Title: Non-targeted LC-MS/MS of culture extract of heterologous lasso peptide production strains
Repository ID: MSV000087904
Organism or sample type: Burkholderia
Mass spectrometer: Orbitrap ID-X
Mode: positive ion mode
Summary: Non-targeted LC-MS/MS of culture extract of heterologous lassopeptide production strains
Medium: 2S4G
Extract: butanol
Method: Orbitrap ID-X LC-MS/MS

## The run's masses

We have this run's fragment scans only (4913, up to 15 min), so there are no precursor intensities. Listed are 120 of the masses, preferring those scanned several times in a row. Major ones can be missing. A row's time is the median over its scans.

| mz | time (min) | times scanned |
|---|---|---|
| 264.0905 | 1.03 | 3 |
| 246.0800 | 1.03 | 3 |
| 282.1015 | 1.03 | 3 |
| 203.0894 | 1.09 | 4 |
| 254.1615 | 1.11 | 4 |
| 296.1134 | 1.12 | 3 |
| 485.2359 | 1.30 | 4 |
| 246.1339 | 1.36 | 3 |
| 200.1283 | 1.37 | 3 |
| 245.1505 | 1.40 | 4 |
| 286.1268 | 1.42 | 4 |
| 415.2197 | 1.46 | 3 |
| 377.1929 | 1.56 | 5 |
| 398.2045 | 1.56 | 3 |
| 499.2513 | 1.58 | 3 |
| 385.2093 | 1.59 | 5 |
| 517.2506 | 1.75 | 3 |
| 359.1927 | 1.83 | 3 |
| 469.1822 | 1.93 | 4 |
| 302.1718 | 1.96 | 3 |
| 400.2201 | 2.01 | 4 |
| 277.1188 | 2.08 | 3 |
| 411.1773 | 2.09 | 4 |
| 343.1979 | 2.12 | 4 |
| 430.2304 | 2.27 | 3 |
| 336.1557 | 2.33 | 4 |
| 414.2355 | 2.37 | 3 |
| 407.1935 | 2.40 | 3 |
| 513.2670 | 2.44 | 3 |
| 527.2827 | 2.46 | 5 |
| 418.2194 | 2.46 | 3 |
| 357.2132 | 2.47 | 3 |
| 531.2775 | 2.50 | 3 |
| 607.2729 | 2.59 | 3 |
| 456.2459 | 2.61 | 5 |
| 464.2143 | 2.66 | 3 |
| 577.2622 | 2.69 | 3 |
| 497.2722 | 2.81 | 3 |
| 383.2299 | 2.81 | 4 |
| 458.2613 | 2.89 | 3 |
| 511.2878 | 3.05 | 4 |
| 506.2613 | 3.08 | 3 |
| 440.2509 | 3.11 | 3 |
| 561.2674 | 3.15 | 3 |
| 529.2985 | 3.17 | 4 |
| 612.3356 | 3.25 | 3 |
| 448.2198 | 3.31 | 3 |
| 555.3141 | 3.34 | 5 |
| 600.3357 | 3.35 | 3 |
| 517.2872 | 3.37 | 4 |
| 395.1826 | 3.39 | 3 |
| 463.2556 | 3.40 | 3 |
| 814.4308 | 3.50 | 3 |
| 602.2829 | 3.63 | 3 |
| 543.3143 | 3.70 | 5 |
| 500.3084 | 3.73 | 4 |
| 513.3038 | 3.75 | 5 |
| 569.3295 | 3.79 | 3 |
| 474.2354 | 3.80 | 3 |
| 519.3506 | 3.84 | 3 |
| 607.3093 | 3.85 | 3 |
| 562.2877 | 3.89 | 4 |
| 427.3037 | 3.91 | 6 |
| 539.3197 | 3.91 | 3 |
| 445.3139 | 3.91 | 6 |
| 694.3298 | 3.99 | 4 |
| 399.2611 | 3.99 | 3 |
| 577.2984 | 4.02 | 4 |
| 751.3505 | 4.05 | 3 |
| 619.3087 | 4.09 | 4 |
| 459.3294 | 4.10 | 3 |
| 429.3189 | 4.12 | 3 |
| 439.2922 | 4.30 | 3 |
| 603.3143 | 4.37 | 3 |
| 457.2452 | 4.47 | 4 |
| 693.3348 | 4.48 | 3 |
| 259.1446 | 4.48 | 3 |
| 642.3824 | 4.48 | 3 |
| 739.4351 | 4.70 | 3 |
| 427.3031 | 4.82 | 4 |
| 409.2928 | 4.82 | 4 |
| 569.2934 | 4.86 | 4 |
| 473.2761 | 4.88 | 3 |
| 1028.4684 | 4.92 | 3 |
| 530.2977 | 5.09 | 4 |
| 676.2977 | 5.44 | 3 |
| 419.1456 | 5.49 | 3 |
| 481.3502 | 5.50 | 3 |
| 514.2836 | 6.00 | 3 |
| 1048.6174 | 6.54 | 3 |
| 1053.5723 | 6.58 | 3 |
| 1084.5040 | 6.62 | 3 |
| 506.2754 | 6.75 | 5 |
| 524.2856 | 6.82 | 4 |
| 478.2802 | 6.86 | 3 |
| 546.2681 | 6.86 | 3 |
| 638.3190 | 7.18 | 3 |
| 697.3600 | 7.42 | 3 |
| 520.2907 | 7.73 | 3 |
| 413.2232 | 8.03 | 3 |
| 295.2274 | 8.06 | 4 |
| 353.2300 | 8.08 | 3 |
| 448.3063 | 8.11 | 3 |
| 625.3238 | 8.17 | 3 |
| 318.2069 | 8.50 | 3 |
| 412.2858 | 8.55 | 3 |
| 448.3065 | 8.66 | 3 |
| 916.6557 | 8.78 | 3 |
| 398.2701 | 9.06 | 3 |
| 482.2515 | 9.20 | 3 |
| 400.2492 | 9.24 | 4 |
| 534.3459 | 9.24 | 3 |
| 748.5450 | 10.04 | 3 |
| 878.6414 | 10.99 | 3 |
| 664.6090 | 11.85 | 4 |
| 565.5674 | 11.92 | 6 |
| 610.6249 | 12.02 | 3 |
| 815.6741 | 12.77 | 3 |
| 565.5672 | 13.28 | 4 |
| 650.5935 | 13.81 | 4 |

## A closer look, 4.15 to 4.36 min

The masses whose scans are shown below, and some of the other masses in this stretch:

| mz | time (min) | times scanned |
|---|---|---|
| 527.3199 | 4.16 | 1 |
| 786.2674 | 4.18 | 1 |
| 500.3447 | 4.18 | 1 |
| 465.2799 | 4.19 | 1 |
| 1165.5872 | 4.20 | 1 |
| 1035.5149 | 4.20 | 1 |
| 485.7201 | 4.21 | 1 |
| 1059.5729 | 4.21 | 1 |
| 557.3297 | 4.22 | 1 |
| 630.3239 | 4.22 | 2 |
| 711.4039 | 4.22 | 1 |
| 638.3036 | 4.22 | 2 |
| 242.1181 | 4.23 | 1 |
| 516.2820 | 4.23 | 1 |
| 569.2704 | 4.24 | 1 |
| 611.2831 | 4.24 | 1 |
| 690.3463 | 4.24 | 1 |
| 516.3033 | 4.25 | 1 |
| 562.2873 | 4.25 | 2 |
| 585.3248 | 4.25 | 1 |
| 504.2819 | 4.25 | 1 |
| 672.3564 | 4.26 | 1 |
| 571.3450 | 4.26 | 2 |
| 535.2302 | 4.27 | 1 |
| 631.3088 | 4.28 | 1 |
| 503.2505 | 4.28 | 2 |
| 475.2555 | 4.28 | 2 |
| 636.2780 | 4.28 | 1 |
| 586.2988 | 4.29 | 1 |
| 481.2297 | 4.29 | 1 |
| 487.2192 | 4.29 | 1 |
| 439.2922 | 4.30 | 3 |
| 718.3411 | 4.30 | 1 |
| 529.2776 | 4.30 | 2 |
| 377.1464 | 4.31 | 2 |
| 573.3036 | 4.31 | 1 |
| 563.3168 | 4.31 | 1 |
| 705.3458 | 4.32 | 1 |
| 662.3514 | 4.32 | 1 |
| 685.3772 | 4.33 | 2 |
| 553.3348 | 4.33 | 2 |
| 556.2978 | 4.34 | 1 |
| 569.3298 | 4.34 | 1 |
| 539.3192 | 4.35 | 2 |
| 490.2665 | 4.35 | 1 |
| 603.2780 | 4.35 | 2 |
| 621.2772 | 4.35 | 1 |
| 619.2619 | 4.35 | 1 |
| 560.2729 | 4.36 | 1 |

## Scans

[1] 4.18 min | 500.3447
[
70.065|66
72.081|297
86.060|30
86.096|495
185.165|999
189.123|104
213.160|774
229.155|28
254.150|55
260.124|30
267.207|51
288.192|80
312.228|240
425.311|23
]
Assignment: Likely formula C24H45N5O6 ([M+H]+, ion C24H46N5O6+).
Peak assignments:
- m/z 70.065 C4H8N+
- m/z 72.081 C4H10N+
- m/z 86.096 C5H12N+
- m/z 185.165 C10H21N2O+
- m/z 189.123 C8H17N2O3+
- m/z 213.160 C11H21N2O2+
- m/z 254.150 C12H20N3O3+
- m/z 267.207 C15H27N2O2+
- m/z 288.192 C13H26N3O4+
- m/z 312.228 C16H30N3O3+
Chance of each structure for C24H45N5O6 [M+H]+:
- CC(C)CC(N)C(=O)NC(C(=O)NC(C(=O)NC(CC(C)C)C(=O)NCC(=O)O)C(C)C)C(C)C (in silico), p=6%
- CCC(C)C(NC(=O)C(N)C(C)C)C(=O)NC(C(=O)NC(C(=O)NCC(=O)O)C(C)CC)C(C)C, p=4%
- none of these, p=90%

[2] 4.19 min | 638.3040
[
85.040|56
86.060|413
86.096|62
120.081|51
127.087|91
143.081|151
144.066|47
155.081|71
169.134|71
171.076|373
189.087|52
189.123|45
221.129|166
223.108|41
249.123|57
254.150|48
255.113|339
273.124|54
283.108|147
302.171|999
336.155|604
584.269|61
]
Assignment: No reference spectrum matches. Formula: undetermined. Low-mass fragments fit 171.076 C7H11N2O3+, 169.134 C9H17N2O+, 155.081 C7H11N2O2+, 143.081 C6H11N2O2+, 127.087 C6H11N2O+, 120.081 C8H10N+, 86.096 C5H12N+, 86.060 C4H8NO+, 85.040 C3H5N2O+.

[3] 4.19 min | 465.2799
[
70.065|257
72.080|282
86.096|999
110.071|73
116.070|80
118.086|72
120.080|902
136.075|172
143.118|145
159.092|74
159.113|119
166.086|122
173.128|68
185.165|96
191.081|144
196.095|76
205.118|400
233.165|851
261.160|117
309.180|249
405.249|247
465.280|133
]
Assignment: Likely formula C20H38N6O5 ([M+Na]+, ion C20H38N6NaO5+). Likely class: Carboxylic acids and derivatives. Another ion of the same compound would help confirm this.
Peak assignments:
- m/z 70.065 C4H8N+
- m/z 72.080 C4H10N+
- m/z 86.096 C5H12N+
- m/z 110.071 C5H8N3+
- m/z 116.070 C5H10NO2+
- m/z 118.086 C5H12NO2+
- m/z 120.080 C8H10N+
- m/z 136.075 C8H10NO+
- m/z 143.118 C7H15N2O+
- m/z 159.092 C10H11N2+
- m/z 159.113 C7H15N2O2+
- m/z 166.086 C9H12NO2+
- m/z 173.128 C8H17N2O2+
- m/z 185.165 C10H21N2O+
- m/z 191.081 C10H11N2O2+
- m/z 196.095 C8H15NNaO3+
- m/z 205.118 C8H17N2O4+
- m/z 233.165 C14H21N2O+
- m/z 261.160 C15H21N2O2+
- m/z 405.249 C19H34N4NaO4+ (loss of CH4N2O)
- m/z 465.280 C20H38N6NaO5+ precursor

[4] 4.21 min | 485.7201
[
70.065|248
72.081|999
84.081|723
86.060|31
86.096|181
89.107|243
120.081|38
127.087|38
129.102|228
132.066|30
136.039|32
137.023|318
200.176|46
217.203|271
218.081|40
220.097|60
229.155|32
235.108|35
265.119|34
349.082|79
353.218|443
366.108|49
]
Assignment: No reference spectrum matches. Formula: undetermined. Low-mass fragments fit 129.102 C6H13N2O+, 89.107 C4H13N2+, 86.096 C5H12N+, 84.081 C5H10N+, 72.081 C4H10N+, 70.065 C4H8N+. Commonly read as 86.096 (leucine or isoleucine immonium), 84.081 (lysine or pipecolate immonium), 70.065 (proline immonium), though other structures fit.

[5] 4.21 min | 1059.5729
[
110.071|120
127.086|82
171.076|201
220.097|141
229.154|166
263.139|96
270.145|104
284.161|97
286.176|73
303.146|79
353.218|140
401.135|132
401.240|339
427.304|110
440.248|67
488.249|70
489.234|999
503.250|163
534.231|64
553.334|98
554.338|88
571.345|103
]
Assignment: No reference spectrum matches. Formula: undetermined. Low-mass fragments fit 171.076 C7H11N2O3+, 110.071 C5H8N3+.

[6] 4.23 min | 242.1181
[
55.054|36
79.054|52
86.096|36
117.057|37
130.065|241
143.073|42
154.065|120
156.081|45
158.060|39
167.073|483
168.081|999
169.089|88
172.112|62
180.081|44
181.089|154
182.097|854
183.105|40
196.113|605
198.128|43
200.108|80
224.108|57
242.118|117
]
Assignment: The ion is C15H16NO2+.
Peak assignments:
- m/z 79.054 C6H7+
- m/z 130.065 C9H8N+
- m/z 154.065 C11H8N+ (loss of C4H8O2)
- m/z 156.081 C11H10N+ (loss of C4H6O2)
- m/z 167.073 C12H9N+•
- m/z 168.081 C12H10N+ (loss of C3H6O2)
- m/z 172.112 C12H14N+ (loss of C3H2O2)
- m/z 180.081 C13H10N+ (loss of C2H6O2)
- m/z 181.089 C13H11N+•
- m/z 182.097 C13H12N+ (loss of C2H4O2)
- m/z 196.113 C14H14N+ (loss of CH2O2)
- m/z 198.128 C14H16N+ (loss of CO2)
- m/z 200.108 C13H14NO+ (loss of C2H2O)
- m/z 224.108 C15H14NO+ (loss of H2O)
- m/z 242.118 C15H16NO2+ precursor

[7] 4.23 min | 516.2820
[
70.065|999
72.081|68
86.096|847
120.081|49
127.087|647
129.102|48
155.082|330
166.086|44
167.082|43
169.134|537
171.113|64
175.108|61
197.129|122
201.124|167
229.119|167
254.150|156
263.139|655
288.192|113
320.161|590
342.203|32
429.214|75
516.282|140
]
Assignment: Likely formula C26H37N5O6 ([M+H]+, ion C26H38N5O6+). Likely class: Polypeptides.
Peak assignments:
- m/z 70.065 C4H8N+
- m/z 72.081 C4H10N+
- m/z 86.096 C5H12N+
- m/z 120.081 C8H10N+
- m/z 127.087 C6H11N2O+
- m/z 129.102 C6H13N2O+
- m/z 155.082 C7H11N2O2+
- m/z 166.086 C9H12NO2+
- m/z 167.082 C8H11N2O2+
- m/z 169.134 C9H17N2O+
- m/z 171.113 C8H15N2O2+
- m/z 175.108 C7H15N2O3+
- m/z 197.129 C10H17N2O2+
- m/z 201.124 C9H17N2O3+
- m/z 229.119 C10H17N2O4+
- m/z 254.150 C12H20N3O3+
- m/z 263.139 C14H19N2O3+
- m/z 288.192 C13H26N3O4+
- m/z 320.161 C16H22N3O4+
- m/z 429.214 C22H29N4O5+ (loss of C4H9NO)
- m/z 516.282 C26H38N5O6+ precursor
Chance of each structure for C26H37N5O6 [M+H]+:
- CC(C)C(NC(=O)C1CCCN1)C(=O)NCC(=O)N1CCCC1C(=O)NC(Cc1ccccc1)C(=O)O (in silico), p=17%
- none of these, p=83%

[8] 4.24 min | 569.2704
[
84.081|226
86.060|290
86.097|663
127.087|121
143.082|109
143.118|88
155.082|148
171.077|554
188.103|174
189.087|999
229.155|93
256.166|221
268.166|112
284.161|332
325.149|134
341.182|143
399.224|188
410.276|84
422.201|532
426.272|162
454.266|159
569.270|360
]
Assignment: Likely formula C26H38N6O7 ([M+Na]+, ion C26H38N6NaO7+). Likely class: Polypeptides. A better scan would help confirm this.
Peak assignments:
- m/z 84.081 C5H10N+
- m/z 86.060 C4H8NO+
- m/z 86.097 C5H12N+
- m/z 127.087 C6H11N2O+
- m/z 143.082 C6H11N2O2+
- m/z 143.118 C7H15N2O+
- m/z 155.082 C7H11N2O2+
- m/z 171.077 C7H11N2O3+
- m/z 188.103 C7H14N3O3+
- m/z 189.087 C7H13N2O4+
- m/z 229.155 C11H21N2O3+
- m/z 256.166 C12H22N3O3+
- m/z 325.149 C12H22N4NaO5+
- m/z 341.182 C15H25N4O5+
- m/z 422.201 C17H29N5NaO6+
- m/z 454.266 C21H36N5O6+
- m/z 569.270 C26H38N6NaO7+ precursor
Chance of each structure for C26H38N6O7 [M+Na]+:
- CC(C)C(NC(=O)C(N)CCC(N)=O)C(=O)NCC(=O)N1CCCC1C(=O)NC(Cc1ccccc1)C(=O)O (in silico), p=16%
- none of these, p=84%

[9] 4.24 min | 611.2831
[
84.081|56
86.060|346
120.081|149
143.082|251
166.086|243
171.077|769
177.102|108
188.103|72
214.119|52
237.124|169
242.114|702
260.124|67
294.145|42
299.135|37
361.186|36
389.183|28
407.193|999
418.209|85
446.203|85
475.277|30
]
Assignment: Likely formula C30H38N6O8 ([M+H]+, ion C30H39N6O8+). Likely class: Carboxylic acids and derivatives.
Peak assignments:
- m/z 84.081 C5H10N+
- m/z 86.060 C4H8NO+
- m/z 120.081 C8H10N+
- m/z 143.082 C6H11N2O2+
- m/z 166.086 C9H12NO2+
- m/z 171.077 C7H11N2O3+
- m/z 177.102 C10H13N2O+
- m/z 188.103 C7H14N3O3+
- m/z 214.119 C9H16N3O3+
- m/z 237.124 C12H17N2O3+
- m/z 242.114 C10H16N3O4+
- m/z 260.124 C10H18N3O5+
- m/z 294.145 C14H20N3O4+
- m/z 407.193 C19H27N4O6+
- m/z 418.209 C20H28N5O5+
- m/z 446.203 C21H28N5O6+

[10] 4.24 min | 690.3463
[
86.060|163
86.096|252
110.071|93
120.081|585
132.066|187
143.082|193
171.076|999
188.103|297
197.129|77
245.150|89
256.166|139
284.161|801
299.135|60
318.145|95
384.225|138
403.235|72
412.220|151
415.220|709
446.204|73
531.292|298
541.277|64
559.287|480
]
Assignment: Likely formula C32H47N7O10 ([M+H]+, ion C32H48N7O10+).
Peak assignments:
- m/z 86.060 C4H8NO+
- m/z 86.096 C5H12N+
- m/z 110.071 C5H8N3+
- m/z 120.081 C8H10N+
- m/z 132.066 C5H10NO3+
- m/z 143.082 C6H11N2O2+
- m/z 171.076 C7H11N2O3+
- m/z 188.103 C7H14N3O3+
- m/z 197.129 C10H17N2O2+
- m/z 256.166 C12H22N3O3+
- m/z 299.135 C12H19N4O5+
- m/z 384.225 C17H30N5O5+
- m/z 403.235 C21H31N4O4+
- m/z 412.220 C18H30N5O6+
- m/z 415.220 C18H31N4O7+
- m/z 559.287 C27H39N6O7+

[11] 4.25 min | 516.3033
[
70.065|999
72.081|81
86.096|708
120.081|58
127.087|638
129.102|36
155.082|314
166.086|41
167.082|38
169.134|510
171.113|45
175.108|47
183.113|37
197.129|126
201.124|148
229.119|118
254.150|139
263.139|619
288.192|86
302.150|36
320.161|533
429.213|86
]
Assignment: Best ion formula, uncertain: C23H42N5O8+.
Peak assignments:
- m/z 70.065 C4H8N+
- m/z 72.081 C4H10N+
- m/z 86.096 C5H12N+
- m/z 120.081 C8H10N+
- m/z 127.087 C6H11N2O+
- m/z 155.082 C7H11N2O2+
- m/z 166.086 C9H12NO2+
- m/z 169.134 C9H17N2O+
- m/z 171.113 C8H15N2O2+
- m/z 175.108 C7H15N2O3+
- m/z 197.129 C10H17N2O2+
- m/z 201.124 C9H17N2O3+
- m/z 229.119 C10H17N2O4+
- m/z 254.150 C12H20N3O3+
- m/z 263.139 C14H19N2O3+
- m/z 288.192 C13H26N3O4+
- m/z 320.161 C18H24O5+•

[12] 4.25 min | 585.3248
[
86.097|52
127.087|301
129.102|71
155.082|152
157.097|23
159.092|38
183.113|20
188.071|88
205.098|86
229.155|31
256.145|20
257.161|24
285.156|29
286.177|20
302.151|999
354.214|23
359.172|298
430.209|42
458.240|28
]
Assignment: Likely formula C26H44N6O9 ([M+H]+, ion C26H45N6O9+). Likely class: Polypeptides. A better scan would help confirm this.
Peak assignments:
- m/z 86.097 C5H12N+
- m/z 127.087 C6H11N2O+
- m/z 129.102 C6H13N2O+
- m/z 155.082 C7H11N2O2+
- m/z 188.071 C11H10NO2+
- m/z 205.098 C11H13N2O2+
- m/z 302.151 C16H20N3O3+
- m/z 359.172 C17H27O8+

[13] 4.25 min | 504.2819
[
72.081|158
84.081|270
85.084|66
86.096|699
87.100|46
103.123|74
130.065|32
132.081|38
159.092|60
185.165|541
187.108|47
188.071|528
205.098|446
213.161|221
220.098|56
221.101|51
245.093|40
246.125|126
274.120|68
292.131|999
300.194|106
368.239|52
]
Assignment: Likely formula C25H37N5O6 ([M+H]+, ion C25H38N5O6+). Likely class: Polypeptides.
Peak assignments:
- m/z 72.081 C4H10N+
- m/z 84.081 C5H10N+
- m/z 86.096 C5H12N+
- m/z 103.123 C5H15N2+
- m/z 159.092 C10H11N2+
- m/z 185.165 C10H21N2O+
- m/z 187.108 C8H15N2O3+
- m/z 188.071 C11H10NO2+
- m/z 205.098 C11H13N2O2+
- m/z 213.161 C11H21N2O2+
- m/z 220.098 C12H14NO3+
- m/z 221.101 C9H17O6+
- m/z 245.093 C13H13N2O3+
- m/z 246.125 C15H18O3+•
- m/z 292.131 C16H20O5+•
Chance of each structure for C25H37N5O6 [M+H]+:
- CCC(C)C(N)C(=O)NC(C(=O)NC(CO)C(=O)NC(Cc1c[nH]c2ccccc12)C(=O)O)C(C)C (in silico), p=10%
- none of these, p=90%

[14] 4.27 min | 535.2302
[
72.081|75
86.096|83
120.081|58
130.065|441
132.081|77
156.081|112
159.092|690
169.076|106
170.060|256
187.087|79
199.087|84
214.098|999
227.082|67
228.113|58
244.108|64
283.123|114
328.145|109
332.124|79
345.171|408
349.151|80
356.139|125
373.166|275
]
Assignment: Likely formula C27H30N6O6 ([M+H]+, ion C27H31N6O6+). Likely class: Polypeptides.
Peak assignments:
- m/z 72.081 C4H10N+
- m/z 86.096 C5H12N+
- m/z 120.081 C8H10N+
- m/z 130.065 C9H8N+
- m/z 132.081 C9H10N+
- m/z 156.081 C11H10N+
- m/z 159.092 C10H11N2+
- m/z 169.076 C11H9N2+
- m/z 170.060 C11H8NO+
- m/z 187.087 C11H11N2O+
- m/z 199.087 C12H11N2O+
- m/z 214.098 C12H12N3O+
- m/z 227.082 C13H11N2O2+
- m/z 228.113 C13H14N3O+
- m/z 244.108 C13H14N3O2+
- m/z 283.123 C20H15N2+
- m/z 328.145 C21H18N3O+
- m/z 332.124 C16H18N3O5+
- m/z 349.151 C16H21N4O5+
- m/z 356.139 C22H18N3O2+
Chance of each structure for C27H30N6O6 [M+H]+:
- NC(Cc1c[nH]c2ccccc12)C(=O)NC(Cc1c[nH]c2ccccc12)C(=O)NCC(=O)NC(CO)C(=O)O (in silico), p=19%
- none of these, p=81%

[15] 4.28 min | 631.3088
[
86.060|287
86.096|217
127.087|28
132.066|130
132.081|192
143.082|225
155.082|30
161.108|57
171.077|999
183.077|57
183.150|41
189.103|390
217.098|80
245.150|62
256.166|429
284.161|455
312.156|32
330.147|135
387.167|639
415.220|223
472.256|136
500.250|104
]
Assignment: Likely formula C30H42N6O9 ([M+H]+, ion C30H43N6O9+). Likely class: Carboxylic acids and derivatives.
Peak assignments:
- m/z 86.060 C4H8NO+
- m/z 86.096 C5H12N+
- m/z 132.066 C5H10NO3+
- m/z 132.081 C9H10N+
- m/z 143.082 C6H11N2O2+
- m/z 161.108 C10H13N2+
- m/z 171.077 C7H11N2O3+
- m/z 183.077 C8H11N2O3+
- m/z 183.150 C10H19N2O+
- m/z 189.103 C11H13N2O+
- m/z 217.098 C12H13N2O2+
- m/z 256.166 C12H22N3O3+
- m/z 284.161 C13H22N3O4+
- m/z 387.167 C19H23N4O5+
- m/z 500.250 C25H34N5O6+

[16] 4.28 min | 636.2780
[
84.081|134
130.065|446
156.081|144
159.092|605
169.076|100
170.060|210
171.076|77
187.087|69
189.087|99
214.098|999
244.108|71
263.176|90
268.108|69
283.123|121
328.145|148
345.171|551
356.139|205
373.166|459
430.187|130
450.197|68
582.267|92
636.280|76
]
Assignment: Likely formula C31H37N7O8 ([M+H]+, ion C31H38N7O8+). Likely class: Polypeptides.
Peak assignments:
- m/z 84.081 C5H10N+
- m/z 130.065 C9H8N+
- m/z 156.081 C11H10N+
- m/z 159.092 C10H11N2+
- m/z 169.076 C11H9N2+
- m/z 170.060 C11H8NO+
- m/z 171.076 C7H11N2O3+
- m/z 187.087 C11H11N2O+
- m/z 189.087 C7H13N2O4+
- m/z 214.098 C12H12N3O+
- m/z 244.108 C13H14N3O2+
- m/z 263.176 C15H23N2O2+
- m/z 268.108 C15H14N3O2+
- m/z 283.123 C20H15N2+
- m/z 328.145 C21H18N3O+
- m/z 356.139 C22H18N3O2+
- m/z 450.197 C20H28N5O7+
- m/z 582.267 C28H36N7O7+ (loss of C3H2O)
- m/z 636.280 C31H38N7O8+ precursor
Chance of each structure for C31H37N7O8 [M+H]+:
- CC(O)C(NC(=O)C(CO)NC(=O)CNC(=O)C(Cc1c[nH]c2ccccc12)NC(=O)C(N)Cc1c[nH]c2ccccc12)C(=O)O (in silico), p=19%
- none of these, p=81%

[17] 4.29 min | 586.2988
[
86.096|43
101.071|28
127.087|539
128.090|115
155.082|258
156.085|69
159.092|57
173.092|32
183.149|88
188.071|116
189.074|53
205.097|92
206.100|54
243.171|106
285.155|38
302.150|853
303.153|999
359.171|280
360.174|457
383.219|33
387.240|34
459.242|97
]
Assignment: Likely formula C28H39N7O7 ([M+H]+, ion C28H40N7O7+). Likely class: Polypeptides.
Peak assignments:
- m/z 86.096 C5H12N+
- m/z 127.087 C6H11N2O+
- m/z 155.082 C7H11N2O2+
- m/z 159.092 C10H11N2+
- m/z 183.149 C10H19N2O+
- m/z 188.071 C11H10NO2+
- m/z 205.097 C11H13N2O2+
- m/z 243.171 C12H23N2O3+
- m/z 302.150 C16H20N3O3+
- m/z 303.153 C11H21N5O5+•
- m/z 359.171 C18H23N4O4+

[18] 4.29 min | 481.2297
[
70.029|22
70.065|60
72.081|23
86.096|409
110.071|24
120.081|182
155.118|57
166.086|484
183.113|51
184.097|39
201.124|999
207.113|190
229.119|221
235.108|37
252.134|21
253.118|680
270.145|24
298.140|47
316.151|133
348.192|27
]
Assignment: Likely formula C22H32N4O8 ([M+H]+, ion C22H33N4O8+). Likely class: Polypeptides.
Peak assignments:
- m/z 70.065 C4H8N+
- m/z 86.096 C5H12N+
- m/z 120.081 C8H10N+
- m/z 155.118 C8H15N2O+
- m/z 166.086 C9H12NO2+
- m/z 183.113 C9H15N2O2+
- m/z 201.124 C9H17N2O3+
- m/z 207.113 C11H15N2O2+
- m/z 229.119 C10H17N2O4+
- m/z 253.118 C12H17N2O4+
- m/z 298.140 C13H20N3O5+
- m/z 316.151 C13H22N3O6+
Chance of each structure for C22H32N4O8 [M+H]+:
- CC(C)CC(NC(=O)C(N)CC(=O)O)C(=O)NC(CO)C(=O)NC(Cc1ccccc1)C(=O)O (in silico), p=8%
- CCC(C)C(NC(=O)C(N)CC(=O)O)C(=O)NC(CO)C(=O)NC(Cc1ccccc1)C(=O)O (in silico), p=6%
- none of these, p=86%

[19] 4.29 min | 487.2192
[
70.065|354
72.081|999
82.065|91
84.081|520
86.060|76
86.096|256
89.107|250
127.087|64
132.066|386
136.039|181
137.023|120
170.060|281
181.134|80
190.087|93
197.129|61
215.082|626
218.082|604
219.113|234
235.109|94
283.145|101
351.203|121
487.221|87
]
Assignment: Likely formula C24H30N4O7 ([M+H]+, ion C24H31N4O7+). Likely class: Benzene and substituted derivatives.
Peak assignments:
- m/z 70.065 C4H8N+
- m/z 72.081 C4H10N+
- m/z 82.065 C5H8N+
- m/z 84.081 C5H10N+
- m/z 86.060 C4H8NO+
- m/z 86.096 C5H12N+
- m/z 89.107 C4H13N2+
- m/z 127.087 C6H11N2O+
- m/z 132.066 C5H10NO3+
- m/z 136.039 C7H6NO2+
- m/z 137.023 C7H5O3+
- m/z 170.060 C11H8NO+
- m/z 181.134 C10H17N2O+
- m/z 190.087 C11H12NO2+
- m/z 197.129 C10H17N2O2+
- m/z 215.082 C12H11N2O2+
- m/z 218.082 C12H12NO3+
- m/z 219.113 C12H15N2O2+
- m/z 235.109 C12H15N2O3+
- m/z 283.145 C17H19N2O2+
- m/z 351.203 C17H27N4O4+
- m/z 487.221 C24H31N4O7+ precursor

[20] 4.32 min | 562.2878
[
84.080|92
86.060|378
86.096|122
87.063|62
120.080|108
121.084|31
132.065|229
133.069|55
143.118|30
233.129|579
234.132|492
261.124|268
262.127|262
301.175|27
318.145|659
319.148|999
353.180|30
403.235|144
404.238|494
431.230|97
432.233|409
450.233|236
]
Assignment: Likely formula C27H39N5O8 ([M+H]+, ion C27H40N5O8+). A better scan would help confirm this.
Peak assignments:
- m/z 84.080 C5H10N+
- m/z 86.060 C4H8NO+
- m/z 86.096 C5H12N+
- m/z 120.080 C8H10N+
- m/z 132.065 C5H10NO3+
- m/z 233.129 C13H17N2O2+
- m/z 261.124 C14H17N2O3+
- m/z 318.145 C16H20N3O4+
- m/z 319.148 C11H21N5O6+•
- m/z 403.235 C21H31N4O4+
- m/z 404.238 C18H34N3O7+
- m/z 431.230 C22H31N4O5+
- m/z 432.233 C19H34N3O8+
- m/z 450.233 C21H32N5O6+

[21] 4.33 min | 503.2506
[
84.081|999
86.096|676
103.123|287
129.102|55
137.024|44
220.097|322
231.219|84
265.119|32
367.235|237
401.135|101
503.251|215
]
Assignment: Likely formula C25H34N4O7 ([M+H]+, ion C25H35N4O7+). Likely class: Benzene and substituted derivatives.
Peak assignments:
- m/z 84.081 C5H10N+
- m/z 86.096 C5H12N+
- m/z 103.123 C5H15N2+
- m/z 129.102 C6H13N2O+
- m/z 137.024 C7H5O3+
- m/z 220.097 C12H14NO3+
- m/z 231.219 C11H27N4O+
- m/z 367.235 C18H31N4O4+
- m/z 401.135 C20H21N2O7+
- m/z 503.251 C25H35N4O7+ precursor
Chance of each structure for C25H34N4O7 [M+H]+:
- NCCCCCNC(=O)C(CCCCNC(=O)c1cccc(O)c1O)NC(=O)c1cccc(O)c1O (in silico), p=12%
- CNCCCCNC(=O)C(CCCCNC(=O)c1cccc(O)c1O)NC(=O)c1cccc(O)c1O (in silico), p=8%
- none of these, p=80%

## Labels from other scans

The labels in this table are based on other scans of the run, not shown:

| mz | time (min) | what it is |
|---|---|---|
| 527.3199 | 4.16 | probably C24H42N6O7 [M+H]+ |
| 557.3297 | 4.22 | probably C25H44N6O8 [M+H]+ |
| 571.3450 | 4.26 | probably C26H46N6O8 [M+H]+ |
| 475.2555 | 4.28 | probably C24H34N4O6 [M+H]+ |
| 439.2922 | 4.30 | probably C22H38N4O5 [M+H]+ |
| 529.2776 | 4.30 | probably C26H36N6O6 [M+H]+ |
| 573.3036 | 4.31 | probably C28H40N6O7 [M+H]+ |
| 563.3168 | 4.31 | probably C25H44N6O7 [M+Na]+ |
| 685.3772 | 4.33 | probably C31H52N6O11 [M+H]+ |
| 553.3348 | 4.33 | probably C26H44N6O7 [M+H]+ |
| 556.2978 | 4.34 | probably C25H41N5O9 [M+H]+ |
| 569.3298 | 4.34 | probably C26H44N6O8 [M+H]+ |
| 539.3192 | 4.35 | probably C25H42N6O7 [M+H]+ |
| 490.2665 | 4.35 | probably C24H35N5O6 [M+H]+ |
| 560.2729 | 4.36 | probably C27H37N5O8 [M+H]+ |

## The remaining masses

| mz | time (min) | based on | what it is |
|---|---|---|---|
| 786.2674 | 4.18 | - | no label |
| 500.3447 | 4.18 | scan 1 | probably C24H45N5O6 [M+H]+ |
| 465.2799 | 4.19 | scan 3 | probably C20H38N6O5 [M+Na]+ |
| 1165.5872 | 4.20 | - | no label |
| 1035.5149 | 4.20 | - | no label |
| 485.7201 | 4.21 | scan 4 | no label |
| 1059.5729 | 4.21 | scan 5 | no label |
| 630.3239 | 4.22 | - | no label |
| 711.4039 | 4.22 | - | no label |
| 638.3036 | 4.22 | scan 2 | no label |
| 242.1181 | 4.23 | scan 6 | C15H16NO2+ |
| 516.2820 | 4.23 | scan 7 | probably C26H37N5O6 [M+H]+ |
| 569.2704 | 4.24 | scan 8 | probably C26H38N6O7 [M+Na]+ |
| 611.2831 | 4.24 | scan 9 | probably C30H38N6O8 [M+H]+ |
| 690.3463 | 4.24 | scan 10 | probably C32H47N7O10 [M+H]+ |
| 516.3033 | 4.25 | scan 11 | tentatively C23H42N5O8+ |
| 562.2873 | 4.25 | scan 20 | probably C27H39N5O8 [M+H]+ |
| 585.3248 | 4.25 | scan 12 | probably C26H44N6O9 [M+H]+ |
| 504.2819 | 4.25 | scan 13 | probably C25H37N5O6 [M+H]+ |
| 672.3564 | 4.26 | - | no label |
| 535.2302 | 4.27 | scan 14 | probably C27H30N6O6 [M+H]+ |
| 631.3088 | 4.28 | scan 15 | probably C30H42N6O9 [M+H]+ |
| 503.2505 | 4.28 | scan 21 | probably C25H34N4O7 [M+H]+ |
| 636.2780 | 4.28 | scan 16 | probably C31H37N7O8 [M+H]+ |
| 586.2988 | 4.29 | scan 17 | probably C28H39N7O7 [M+H]+ |
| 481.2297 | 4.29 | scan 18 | probably C22H32N4O8 [M+H]+ |
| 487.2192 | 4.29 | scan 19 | probably C24H30N4O7 [M+H]+ |
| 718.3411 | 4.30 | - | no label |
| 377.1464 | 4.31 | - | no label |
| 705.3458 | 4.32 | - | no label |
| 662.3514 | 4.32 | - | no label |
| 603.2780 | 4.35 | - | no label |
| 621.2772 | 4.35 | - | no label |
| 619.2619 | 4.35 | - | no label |